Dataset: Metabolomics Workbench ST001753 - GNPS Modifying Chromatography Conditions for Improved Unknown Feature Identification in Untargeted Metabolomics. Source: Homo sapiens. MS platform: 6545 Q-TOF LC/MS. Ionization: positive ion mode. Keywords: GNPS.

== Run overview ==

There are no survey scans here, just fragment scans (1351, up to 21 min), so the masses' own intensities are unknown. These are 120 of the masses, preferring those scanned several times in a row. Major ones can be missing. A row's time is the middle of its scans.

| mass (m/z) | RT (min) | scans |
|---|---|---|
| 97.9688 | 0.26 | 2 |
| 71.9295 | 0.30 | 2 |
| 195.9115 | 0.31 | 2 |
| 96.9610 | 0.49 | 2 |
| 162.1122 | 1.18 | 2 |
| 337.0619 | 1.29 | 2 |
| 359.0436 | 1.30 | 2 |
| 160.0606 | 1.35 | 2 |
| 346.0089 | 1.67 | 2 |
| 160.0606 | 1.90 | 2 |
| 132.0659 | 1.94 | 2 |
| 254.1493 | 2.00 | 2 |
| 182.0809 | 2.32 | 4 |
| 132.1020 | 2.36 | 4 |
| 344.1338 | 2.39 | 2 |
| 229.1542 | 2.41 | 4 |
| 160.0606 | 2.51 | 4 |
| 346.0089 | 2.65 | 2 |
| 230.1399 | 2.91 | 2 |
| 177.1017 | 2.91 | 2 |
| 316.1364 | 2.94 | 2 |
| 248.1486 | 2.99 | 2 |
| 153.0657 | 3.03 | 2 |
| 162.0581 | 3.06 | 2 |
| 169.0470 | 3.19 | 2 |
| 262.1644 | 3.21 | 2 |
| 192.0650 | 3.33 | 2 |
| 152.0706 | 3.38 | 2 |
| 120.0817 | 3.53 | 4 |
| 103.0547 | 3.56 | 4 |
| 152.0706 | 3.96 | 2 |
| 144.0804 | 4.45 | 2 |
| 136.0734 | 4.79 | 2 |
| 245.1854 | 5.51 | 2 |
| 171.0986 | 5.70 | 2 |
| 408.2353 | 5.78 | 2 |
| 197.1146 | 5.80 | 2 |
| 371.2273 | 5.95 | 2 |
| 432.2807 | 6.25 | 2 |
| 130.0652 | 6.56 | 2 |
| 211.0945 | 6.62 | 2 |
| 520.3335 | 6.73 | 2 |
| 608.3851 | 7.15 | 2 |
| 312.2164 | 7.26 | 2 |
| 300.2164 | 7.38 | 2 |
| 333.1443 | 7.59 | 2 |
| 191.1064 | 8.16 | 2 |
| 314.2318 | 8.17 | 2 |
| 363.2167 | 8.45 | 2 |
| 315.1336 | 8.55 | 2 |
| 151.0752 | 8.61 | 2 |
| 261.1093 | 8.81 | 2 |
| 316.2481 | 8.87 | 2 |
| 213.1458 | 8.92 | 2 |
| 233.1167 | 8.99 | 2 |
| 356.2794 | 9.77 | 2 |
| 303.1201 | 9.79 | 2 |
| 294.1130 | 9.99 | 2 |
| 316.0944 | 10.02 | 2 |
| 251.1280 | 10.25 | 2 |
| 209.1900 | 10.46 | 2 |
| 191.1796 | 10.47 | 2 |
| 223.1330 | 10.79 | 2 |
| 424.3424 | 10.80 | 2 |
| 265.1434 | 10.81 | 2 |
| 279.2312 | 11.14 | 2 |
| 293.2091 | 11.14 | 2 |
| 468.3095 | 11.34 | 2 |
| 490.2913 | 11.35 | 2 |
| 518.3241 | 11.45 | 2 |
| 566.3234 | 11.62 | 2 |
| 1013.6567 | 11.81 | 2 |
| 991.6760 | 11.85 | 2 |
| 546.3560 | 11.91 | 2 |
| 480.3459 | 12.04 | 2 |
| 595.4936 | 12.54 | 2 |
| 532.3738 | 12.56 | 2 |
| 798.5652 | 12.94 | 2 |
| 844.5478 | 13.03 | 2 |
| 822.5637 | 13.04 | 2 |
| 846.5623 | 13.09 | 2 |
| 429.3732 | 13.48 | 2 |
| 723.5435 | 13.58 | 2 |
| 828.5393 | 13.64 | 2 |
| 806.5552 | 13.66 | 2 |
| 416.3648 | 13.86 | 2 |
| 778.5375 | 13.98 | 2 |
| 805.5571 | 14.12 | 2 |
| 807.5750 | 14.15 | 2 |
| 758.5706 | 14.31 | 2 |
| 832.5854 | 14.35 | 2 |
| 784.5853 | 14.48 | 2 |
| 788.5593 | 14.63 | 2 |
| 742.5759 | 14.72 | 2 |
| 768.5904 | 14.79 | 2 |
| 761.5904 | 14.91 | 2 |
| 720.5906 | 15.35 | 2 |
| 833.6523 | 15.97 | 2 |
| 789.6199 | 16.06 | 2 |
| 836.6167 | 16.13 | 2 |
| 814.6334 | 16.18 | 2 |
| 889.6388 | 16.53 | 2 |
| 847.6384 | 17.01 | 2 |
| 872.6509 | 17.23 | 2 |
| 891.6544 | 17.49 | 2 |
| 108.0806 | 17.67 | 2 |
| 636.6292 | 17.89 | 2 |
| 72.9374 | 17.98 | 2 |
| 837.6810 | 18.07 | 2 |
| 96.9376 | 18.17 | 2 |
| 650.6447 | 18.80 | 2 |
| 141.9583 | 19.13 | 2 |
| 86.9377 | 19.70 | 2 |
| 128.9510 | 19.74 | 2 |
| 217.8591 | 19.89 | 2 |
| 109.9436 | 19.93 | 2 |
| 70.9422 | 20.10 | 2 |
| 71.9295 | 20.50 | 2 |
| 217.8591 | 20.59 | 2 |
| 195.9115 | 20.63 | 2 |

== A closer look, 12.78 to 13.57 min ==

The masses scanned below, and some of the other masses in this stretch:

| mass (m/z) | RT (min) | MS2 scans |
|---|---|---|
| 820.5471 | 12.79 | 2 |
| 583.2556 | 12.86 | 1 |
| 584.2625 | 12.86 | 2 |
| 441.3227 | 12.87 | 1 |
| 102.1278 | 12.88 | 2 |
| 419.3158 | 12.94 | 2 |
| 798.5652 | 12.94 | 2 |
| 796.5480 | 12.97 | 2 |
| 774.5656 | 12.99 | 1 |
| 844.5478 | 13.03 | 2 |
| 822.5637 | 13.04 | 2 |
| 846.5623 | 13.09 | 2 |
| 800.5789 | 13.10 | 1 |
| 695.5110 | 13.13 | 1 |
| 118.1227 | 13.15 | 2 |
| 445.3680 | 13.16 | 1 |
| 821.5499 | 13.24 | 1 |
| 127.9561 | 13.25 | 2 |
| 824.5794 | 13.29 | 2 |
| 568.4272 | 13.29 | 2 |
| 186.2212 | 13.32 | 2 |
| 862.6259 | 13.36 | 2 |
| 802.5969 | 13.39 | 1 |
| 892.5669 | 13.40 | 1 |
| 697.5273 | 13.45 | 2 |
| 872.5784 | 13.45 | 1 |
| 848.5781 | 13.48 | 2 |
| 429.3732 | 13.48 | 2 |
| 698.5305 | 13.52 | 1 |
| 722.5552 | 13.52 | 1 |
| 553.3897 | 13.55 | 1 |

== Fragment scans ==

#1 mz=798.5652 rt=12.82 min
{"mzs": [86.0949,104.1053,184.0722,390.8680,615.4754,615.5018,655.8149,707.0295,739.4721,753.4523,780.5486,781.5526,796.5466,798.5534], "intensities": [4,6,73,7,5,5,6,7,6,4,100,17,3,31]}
A weak lead: PC 36:4;O, C44H80NO9P, [M+H]+.
Fragment ions: 184.0722 C5H15NO4P+; 780.5486 C44H79NO8P+ (loss of H2O)

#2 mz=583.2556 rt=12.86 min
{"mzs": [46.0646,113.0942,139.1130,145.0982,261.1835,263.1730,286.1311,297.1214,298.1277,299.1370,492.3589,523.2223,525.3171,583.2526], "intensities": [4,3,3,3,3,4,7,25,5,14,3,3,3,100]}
Likely formula C33H34N4O6 ([M+H]+, ion C33H35N4O6+).
Structure candidates for C33H34N4O6 [M+H]+, most likely first: C=CC1=C(C)C(=O)NC1=Cc1[nH]c(Cc2[nH]c3c(c2CCC(=O)O)C(C)C2=C(C=C)C(=O)NC2=C3)c(CCC(=O)O)c1C (0.15); other (0.85)
Fragment ions: 46.0646 C2H8N+; 261.1835 C17H25O2+; 286.1311 C16H18N2O3+•; 297.1214 C17H17N2O3+; 299.1370 C14H21NO6+•; 523.2223 C32H31N2O5+ (loss of CH4N2O); 583.2526 precursor

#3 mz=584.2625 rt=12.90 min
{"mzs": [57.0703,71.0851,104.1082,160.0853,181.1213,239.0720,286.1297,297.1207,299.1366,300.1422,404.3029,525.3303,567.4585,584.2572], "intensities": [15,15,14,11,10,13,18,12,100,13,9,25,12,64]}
Low-mass fragments fit 71.0851 C5H11+, 57.0703 C4H9+.

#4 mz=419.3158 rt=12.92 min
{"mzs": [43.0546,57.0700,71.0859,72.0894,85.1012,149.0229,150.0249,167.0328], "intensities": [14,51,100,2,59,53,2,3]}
Likely formula C26H42O4 ([M+H]+, ion C26H43O4+). Class: Benzene and substituted derivatives.
Fragment ions: 43.0546 C3H7+; 57.0700 C4H9+; 71.0859 C5H11+; 85.1012 C6H13+; 149.0229 C8H5O3+

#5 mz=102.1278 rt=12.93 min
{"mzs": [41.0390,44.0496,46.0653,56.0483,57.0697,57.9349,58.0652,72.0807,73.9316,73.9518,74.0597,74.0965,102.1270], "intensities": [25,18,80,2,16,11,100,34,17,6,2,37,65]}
Likely formula C6H15N ([M+H]+, ion C6H16N+). Class: Organonitrogen compounds.
Structure candidates for C6H15N [M+H]+, most likely first: Triethylamine, CCN(CC)CC (0.47); other (0.53)
Fragment ions: 41.0390 C3H5+; 44.0496 C2H6N+ (loss of C4H10); 46.0653 C2H8N+ (loss of C4H8); 57.0697 C4H9+ (loss of C2H7N); 58.0652 C3H8N+ (loss of C3H8); 72.0807 C4H10N+ (loss of C2H6); 74.0965 C4H12N+ (loss of C2H4); 102.1270 precursor

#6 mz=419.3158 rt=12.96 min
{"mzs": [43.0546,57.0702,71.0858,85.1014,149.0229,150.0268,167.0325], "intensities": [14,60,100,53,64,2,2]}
Likely formula C26H42O4 ([M+H]+, ion C26H43O4+).
Fragment ions: 43.0546 C3H7+; 57.0702 C4H9+; 71.0858 C5H11+; 85.1014 C6H13+; 149.0229 C8H5O3+

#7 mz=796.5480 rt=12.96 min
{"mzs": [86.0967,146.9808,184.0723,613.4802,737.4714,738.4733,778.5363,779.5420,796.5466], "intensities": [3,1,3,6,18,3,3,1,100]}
Probably PC 36:5;O, C44H78NO9P, as [M+H]+. This scan alone may not settle the call.
Fragment ions: 86.0967 C5H12N+; 184.0723 C5H15NO4P+; 737.4714 C41H70O9P+ (loss of C3H9N); 778.5363 C44H77NO8P+ (loss of H2O); 796.5466 precursor

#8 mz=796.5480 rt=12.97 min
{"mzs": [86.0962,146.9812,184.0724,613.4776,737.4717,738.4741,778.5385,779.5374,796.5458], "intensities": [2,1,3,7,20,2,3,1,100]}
Probably PC 36:5;O, C44H78NO9P, as [M+H]+. This scan alone may not settle the call.
Fragment ions: 86.0962 C5H12N+; 184.0724 C5H15NO4P+; 613.4776 C32H70O8P+ (loss of C12H9NO); 737.4717 C41H70O9P+ (loss of C3H9N); 778.5385 C44H77NO8P+ (loss of H2O); 796.5458 precursor

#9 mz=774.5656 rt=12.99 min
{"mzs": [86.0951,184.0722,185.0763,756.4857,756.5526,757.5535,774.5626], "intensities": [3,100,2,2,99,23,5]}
Likely formula C42H80NO9P ([M+H]+, ion C42H81NO9P+). Class: Glycerophospholipids.
Fragment ions: 184.0722 C5H15NO4P+; 756.5526 C42H79NO8P+ (loss of H2O); 774.5626 precursor

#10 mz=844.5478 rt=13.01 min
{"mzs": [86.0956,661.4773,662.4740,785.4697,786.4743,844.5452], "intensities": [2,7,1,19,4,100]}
Lipid PC 38:6;O (C46H80NO9P, [M+Na]+); chains and positions are not fixed.
Fragment ions: 86.0956 C5H12N+; 785.4697 C43H71NaO9P+ (loss of C3H9N); 844.5452 precursor

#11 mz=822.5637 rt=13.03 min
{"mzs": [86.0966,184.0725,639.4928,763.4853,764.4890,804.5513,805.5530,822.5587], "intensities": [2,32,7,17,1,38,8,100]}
Comes out with scan 10, and the two masses fit one molecule, C46H80NO9P, as [M+Na]+ there and [M+H]+ here. Probably PC 38:6;O, C46H80NO9P, as [M+H]+.
Fragment ions: 86.0966 C5H12N+; 184.0725 C5H15NO4P+; 639.4928 C34H72O8P+ (loss of C12H9NO); 804.5513 C46H79NO8P+ (loss of H2O); 822.5587 precursor

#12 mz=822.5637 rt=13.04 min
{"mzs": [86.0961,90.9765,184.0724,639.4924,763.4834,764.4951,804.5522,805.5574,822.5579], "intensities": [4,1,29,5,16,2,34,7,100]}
Elutes with scan 10, and together they fit one molecule, C46H80NO9P, as [M+Na]+ there and [M+H]+ here. Without that clue: Neutral losses: H2O to 804.5522. Low-mass fragments fit 86.0961 C5H12N+.

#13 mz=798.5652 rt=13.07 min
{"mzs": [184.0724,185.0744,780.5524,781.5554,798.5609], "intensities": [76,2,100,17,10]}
Lipid PC 36:4;O (C44H80NO9P, [M+H]+); chains and positions are not fixed.
Fragment ions: 184.0724 C5H15NO4P+; 780.5524 C44H79NO8P+ (loss of H2O); 798.5609 precursor

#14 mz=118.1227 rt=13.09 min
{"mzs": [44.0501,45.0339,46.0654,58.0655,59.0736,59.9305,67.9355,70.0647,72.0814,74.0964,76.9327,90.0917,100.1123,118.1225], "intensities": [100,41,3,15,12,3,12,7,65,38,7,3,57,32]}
Putatively N,N-Diethylethanolamine (C6H15NO, [M+H]+): CCN(CC)CCO.
Fragment ions: 44.0501 C2H6N+ (loss of C4H10O); 45.0339 C2H5O+ (loss of C4H11N); 46.0654 C2H8N+ (loss of C4H8O); 58.0655 C3H8N+ (loss of C3H8O); 70.0647 C4H8N+; 72.0814 C4H10N+ (loss of C2H6O); 74.0964 C4H12N+ (loss of C2H4O); 100.1123 C6H14N+ (loss of H2O); 118.1225 precursor

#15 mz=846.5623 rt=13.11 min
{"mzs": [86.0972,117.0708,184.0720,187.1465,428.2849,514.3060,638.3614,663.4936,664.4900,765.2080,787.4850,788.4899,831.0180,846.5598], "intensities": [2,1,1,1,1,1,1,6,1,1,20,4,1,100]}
Lipid PC 38:5;O (C46H82NO9P, [M+Na]+); chains and positions are not fixed.
Fragment ions: 86.0972 C5H12N+; 514.3060 C28H46NNaO4P+; 787.4850 C43H73NaO9P+ (loss of C3H9N); 846.5598 precursor

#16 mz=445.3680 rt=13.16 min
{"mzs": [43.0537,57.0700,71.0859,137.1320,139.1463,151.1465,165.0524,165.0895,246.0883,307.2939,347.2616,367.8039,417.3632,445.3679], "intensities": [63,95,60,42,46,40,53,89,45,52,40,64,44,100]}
Tentative composition C29H49O3+.

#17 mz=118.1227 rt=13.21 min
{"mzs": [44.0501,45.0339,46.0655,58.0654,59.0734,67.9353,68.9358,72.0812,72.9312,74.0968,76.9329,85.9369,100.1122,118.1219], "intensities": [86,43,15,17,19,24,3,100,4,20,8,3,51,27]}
Level 2: N,N-Diethylethanolamine | C6H15NO | [M+H]+ | CCN(CC)CCO. (Organic nitrogen compounds > Organonitrogen compounds).
Fragment ions: 44.0501 C2H6N+ (loss of C4H10O); 45.0339 C2H5O+ (loss of C4H11N); 46.0655 C2H8N+ (loss of C4H8O); 58.0654 C3H8N+ (loss of C3H8O); 72.0812 C4H10N+ (loss of C2H6O); 74.0968 C4H12N+ (loss of C2H4O); 100.1122 C6H14N+ (loss of H2O); 118.1219 precursor

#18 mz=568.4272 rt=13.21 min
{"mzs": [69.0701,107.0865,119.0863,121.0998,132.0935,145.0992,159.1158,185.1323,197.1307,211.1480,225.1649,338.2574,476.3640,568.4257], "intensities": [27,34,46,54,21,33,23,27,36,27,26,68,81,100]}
Low-mass fragments fit 159.1158 C12H15+, 69.0701 C5H9+.

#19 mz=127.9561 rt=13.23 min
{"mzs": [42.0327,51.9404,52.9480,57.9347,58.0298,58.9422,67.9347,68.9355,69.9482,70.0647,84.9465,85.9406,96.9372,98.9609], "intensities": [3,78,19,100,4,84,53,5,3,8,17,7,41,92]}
Reads as inorganic or metal-containing ion.

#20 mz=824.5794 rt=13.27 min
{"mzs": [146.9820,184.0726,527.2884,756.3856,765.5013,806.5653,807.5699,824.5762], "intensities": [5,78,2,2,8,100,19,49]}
Probably PC 38:5;O, C46H82NO9P, as [M+H]+.
Fragment ions: 184.0726 C5H15NO4P+; 806.5653 C46H81NO8P+ (loss of H2O); 824.5762 precursor

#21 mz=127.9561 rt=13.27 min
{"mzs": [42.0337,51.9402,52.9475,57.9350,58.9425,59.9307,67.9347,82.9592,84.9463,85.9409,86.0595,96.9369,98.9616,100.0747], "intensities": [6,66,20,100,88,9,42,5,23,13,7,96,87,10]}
Reads as inorganic or metal-containing ion.

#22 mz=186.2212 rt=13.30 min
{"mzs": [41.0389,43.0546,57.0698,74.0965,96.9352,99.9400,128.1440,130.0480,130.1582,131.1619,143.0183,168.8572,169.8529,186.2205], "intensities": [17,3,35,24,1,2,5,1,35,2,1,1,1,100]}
The ion is C12H28N+. Class: Organonitrogen compounds.
Fragment ions: 41.0389 C3H5+; 43.0546 C3H7+ (loss of C9H21N); 57.0698 C4H9+ (loss of C8H19N); 74.0965 C4H12N+ (loss of C8H16); 128.1440 C8H18N+ (loss of C4H10); 130.1582 C8H20N+ (loss of C4H8); 186.2205 precursor

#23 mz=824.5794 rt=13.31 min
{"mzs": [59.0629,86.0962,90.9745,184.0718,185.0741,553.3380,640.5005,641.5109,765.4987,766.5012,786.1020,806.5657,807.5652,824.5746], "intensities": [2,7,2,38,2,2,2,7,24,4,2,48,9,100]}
Probably PC 38:5;O, C46H82NO9P, as [M+H]+.
Fragment ions: 86.0962 C5H12N+; 806.5657 C46H81NO8P+ (loss of H2O); 824.5746 precursor

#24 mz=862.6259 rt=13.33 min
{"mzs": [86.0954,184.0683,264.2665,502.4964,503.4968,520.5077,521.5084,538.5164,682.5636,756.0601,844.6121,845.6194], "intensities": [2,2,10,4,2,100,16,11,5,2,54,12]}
Likely formula C46H87NO13 ([M+H]+, ion C46H88NO13+).
Fragment ions: 502.4964 C34H64NO+; 520.5077 C34H66NO2+; 538.5164 C34H68NO3+; 682.5636 C40H76NO7+ (loss of C6H12O6); 844.6121 C46H86NO12+ (loss of H2O); 845.6194 C46H87NO12+•

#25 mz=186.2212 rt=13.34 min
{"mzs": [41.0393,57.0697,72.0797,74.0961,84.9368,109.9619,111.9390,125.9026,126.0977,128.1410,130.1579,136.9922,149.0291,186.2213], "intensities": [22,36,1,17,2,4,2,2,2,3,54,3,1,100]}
Tentative composition C12H28N+. The call may need more than this one scan.
Fragment ions: 41.0393 C3H5+; 57.0697 C4H9+ (loss of C8H19N); 74.0961 C4H12N+ (loss of C8H16); 130.1579 C8H20N+ (loss of C4H8); 186.2213 precursor

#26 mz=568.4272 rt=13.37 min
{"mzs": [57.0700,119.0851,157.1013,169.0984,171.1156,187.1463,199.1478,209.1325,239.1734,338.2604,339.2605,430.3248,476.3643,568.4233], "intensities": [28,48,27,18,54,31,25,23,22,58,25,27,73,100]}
Low-mass fragments fit 157.1013 C12H13+, 119.0851 C9H11+, 57.0700 C4H9+.

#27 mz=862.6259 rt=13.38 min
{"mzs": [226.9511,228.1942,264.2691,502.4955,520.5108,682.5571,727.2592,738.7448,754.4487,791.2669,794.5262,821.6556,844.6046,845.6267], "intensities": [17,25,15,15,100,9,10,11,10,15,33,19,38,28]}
The ion is C46H88NO13+.

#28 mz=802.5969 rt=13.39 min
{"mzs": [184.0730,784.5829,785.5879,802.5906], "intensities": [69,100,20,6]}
Likely formula C44H84NO9P ([M+H]+, ion C44H85NO9P+).
Fragment ions: 184.0730 C5H15NO4P+; 784.5829 C44H83NO8P+ (loss of H2O); 802.5906 precursor

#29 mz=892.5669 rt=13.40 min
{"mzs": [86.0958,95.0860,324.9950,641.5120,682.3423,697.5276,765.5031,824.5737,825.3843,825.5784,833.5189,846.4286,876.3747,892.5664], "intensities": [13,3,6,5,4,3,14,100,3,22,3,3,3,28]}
Tentative composition C47H84NNaO11P+. Another ion of the same compound would help confirm this.
Fragment ions: 86.0958 C5H12N+; 892.5664 precursor

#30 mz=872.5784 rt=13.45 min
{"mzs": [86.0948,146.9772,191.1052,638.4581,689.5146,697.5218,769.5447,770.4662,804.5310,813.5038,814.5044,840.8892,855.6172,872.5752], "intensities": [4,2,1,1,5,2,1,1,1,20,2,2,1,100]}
Probably PC 40:6;O, C48H84NO9P, as [M+Na]+. Another ion of the same compound would help confirm this.
Fragment ions: 813.5038 C45H75NaO9P+ (loss of C3H9N); 872.5752 precursor

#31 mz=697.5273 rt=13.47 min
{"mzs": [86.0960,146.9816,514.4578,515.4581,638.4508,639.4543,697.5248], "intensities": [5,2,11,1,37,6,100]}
Lipid SM 32:1;O2 (C37H75N2O6P, [M+Na]+); chains and positions are not fixed.
Fragment ions: 86.0960 C5H12N+; 146.9816 C2H5NaO4P+; 514.4578 C32H61NNaO2+ (loss of C5H14NO4P); 638.4508 C34H66NNaO6P+ (loss of C3H9N); 697.5248 precursor

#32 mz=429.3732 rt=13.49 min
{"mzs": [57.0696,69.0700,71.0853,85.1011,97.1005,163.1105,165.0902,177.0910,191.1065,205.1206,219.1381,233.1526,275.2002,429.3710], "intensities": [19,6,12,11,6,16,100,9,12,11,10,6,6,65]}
The ion is C29H49O2+. Class: Prenol lipids.
Structure candidates, most likely first: Cc1c(C)c2c(c(C)c1O)C=CC(C)(CCCC(C)CCCC(C)CCCC(C)C)O2 as [M+H]+ (0.12); Tocopherylquinone, CC1=C(C)C(=O)C(CCC(C)(O)CCCC(C)CCCC(C)CCCC(C)C)=C(C)C1=O as [M+H-H2O]+ (0.09); Cc1c(C)c2c(c(C)c1O)CCC(C)(CCCC(C)CCCC(C)CCCC(C)(C)O)O2 as [M+H-H2O]+ (0.04); 13-hydroxy-alpha-tocopherol, Cc1c(C)c2c(c(C)c1O)CCC(C)(CCCC(C)CCCC(C)CCCC(C)CO)O2 as [M+H-H2O]+ (0.03); other (0.72)
Fragment ions: 57.0696 C4H9+; 69.0700 C5H9+; 71.0853 C5H11+; 85.1011 C6H13+; 97.1005 C7H13+; 163.1105 C11H15O+; 165.0902 C10H13O2+; 177.0910 C11H13O2+; 191.1065 C12H15O2+; 219.1381 C14H19O2+; 233.1526 C15H21O2+ (loss of C14H28); 275.2002 C18H27O2+ (loss of C11H22); 429.3710 precursor

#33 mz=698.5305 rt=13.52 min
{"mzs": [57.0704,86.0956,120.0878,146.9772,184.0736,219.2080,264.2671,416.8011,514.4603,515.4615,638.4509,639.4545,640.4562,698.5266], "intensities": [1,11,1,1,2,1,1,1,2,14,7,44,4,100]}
Tentative composition C37H75N2NaO6P+. The selected precursor is its M+1 isotope peak.

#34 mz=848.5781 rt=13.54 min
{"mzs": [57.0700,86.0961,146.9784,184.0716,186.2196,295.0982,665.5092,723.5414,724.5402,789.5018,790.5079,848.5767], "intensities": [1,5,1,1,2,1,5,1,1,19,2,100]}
Lipid PC 38:4;O (C46H84NO9P, [M+Na]+); chains and positions are not fixed.
Fragment ions: 86.0961 C5H12N+; 789.5018 C43H75NaO9P+ (loss of C3H9N); 848.5767 precursor

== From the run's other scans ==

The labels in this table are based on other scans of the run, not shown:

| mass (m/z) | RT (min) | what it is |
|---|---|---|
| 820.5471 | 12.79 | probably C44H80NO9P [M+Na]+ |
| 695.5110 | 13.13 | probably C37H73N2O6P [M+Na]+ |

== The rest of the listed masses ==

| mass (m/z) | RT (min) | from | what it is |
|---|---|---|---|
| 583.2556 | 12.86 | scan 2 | probably C33H34N4O6 [M+H]+ |
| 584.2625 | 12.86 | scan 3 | unknown |
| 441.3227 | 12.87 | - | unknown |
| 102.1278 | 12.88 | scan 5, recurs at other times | probably C6H15N [M+H]+ (perhaps background, or a peak's tail) |
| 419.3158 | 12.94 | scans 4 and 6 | probably C26H42O4 [M+H]+ |
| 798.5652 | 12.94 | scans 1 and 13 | PC 36:4;O, C44H80NO9P [M+H]+ |
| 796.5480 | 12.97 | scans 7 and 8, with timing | likely PC 36:5;O, C44H78NO9P [M+H]+, though it may just be [M+Na]+ of the molecule that gives 774.5656 (C42H80NO9P) |
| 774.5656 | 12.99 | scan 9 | probably C42H80NO9P [M+H]+ |
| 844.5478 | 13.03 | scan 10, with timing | probably [M+Na]+ of the molecule that gives 822.5637 (likely PC 38:6;O) |
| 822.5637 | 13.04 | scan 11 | likely PC 38:6;O, C46H80NO9P [M+H]+ |
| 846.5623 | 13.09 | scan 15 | PC 38:5;O, C46H82NO9P [M+Na]+ |
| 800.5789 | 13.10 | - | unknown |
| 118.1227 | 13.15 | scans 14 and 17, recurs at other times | putatively N,N-Diethylethanolamine, C6H15NO [M+H]+, usually a lab contaminant (perhaps background, or a peak's tail) |
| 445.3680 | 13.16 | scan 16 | tentatively C29H49O3+ |
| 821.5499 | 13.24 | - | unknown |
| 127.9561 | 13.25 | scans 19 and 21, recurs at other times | probably an inorganic or metal-containing ion (perhaps background, or a peak's tail) |
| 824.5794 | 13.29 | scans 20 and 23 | likely PC 38:5;O, C46H82NO9P [M+H]+ |
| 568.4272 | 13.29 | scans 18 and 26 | unknown |
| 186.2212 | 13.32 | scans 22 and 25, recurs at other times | C12H28N+ (perhaps background, or a peak's tail) |
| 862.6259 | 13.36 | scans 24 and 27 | probably C46H87NO13 [M+H]+ |
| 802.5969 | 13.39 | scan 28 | probably C44H84NO9P [M+H]+ |
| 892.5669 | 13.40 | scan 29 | tentatively C47H84NNaO11P+ |
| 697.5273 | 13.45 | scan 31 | SM 32:1;O2, C37H75N2O6P [M+Na]+ |
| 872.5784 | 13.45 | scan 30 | likely PC 40:6;O, C48H84NO9P [M+Na]+ |
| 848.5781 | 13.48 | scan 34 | PC 38:4;O, C46H84NO9P [M+Na]+ |
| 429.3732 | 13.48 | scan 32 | C29H49O2+ |
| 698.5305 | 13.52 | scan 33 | perhaps an isotope peak of C37H75N2NaO6P+ |
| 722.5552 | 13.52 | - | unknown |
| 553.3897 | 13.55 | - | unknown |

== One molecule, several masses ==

- At 13.04 min, 2 masses probably come from one molecule, likely PC 38:6;O (C46H80NO9P): 822.5637 [M+H]+ and 844.5478 [M+Na]+.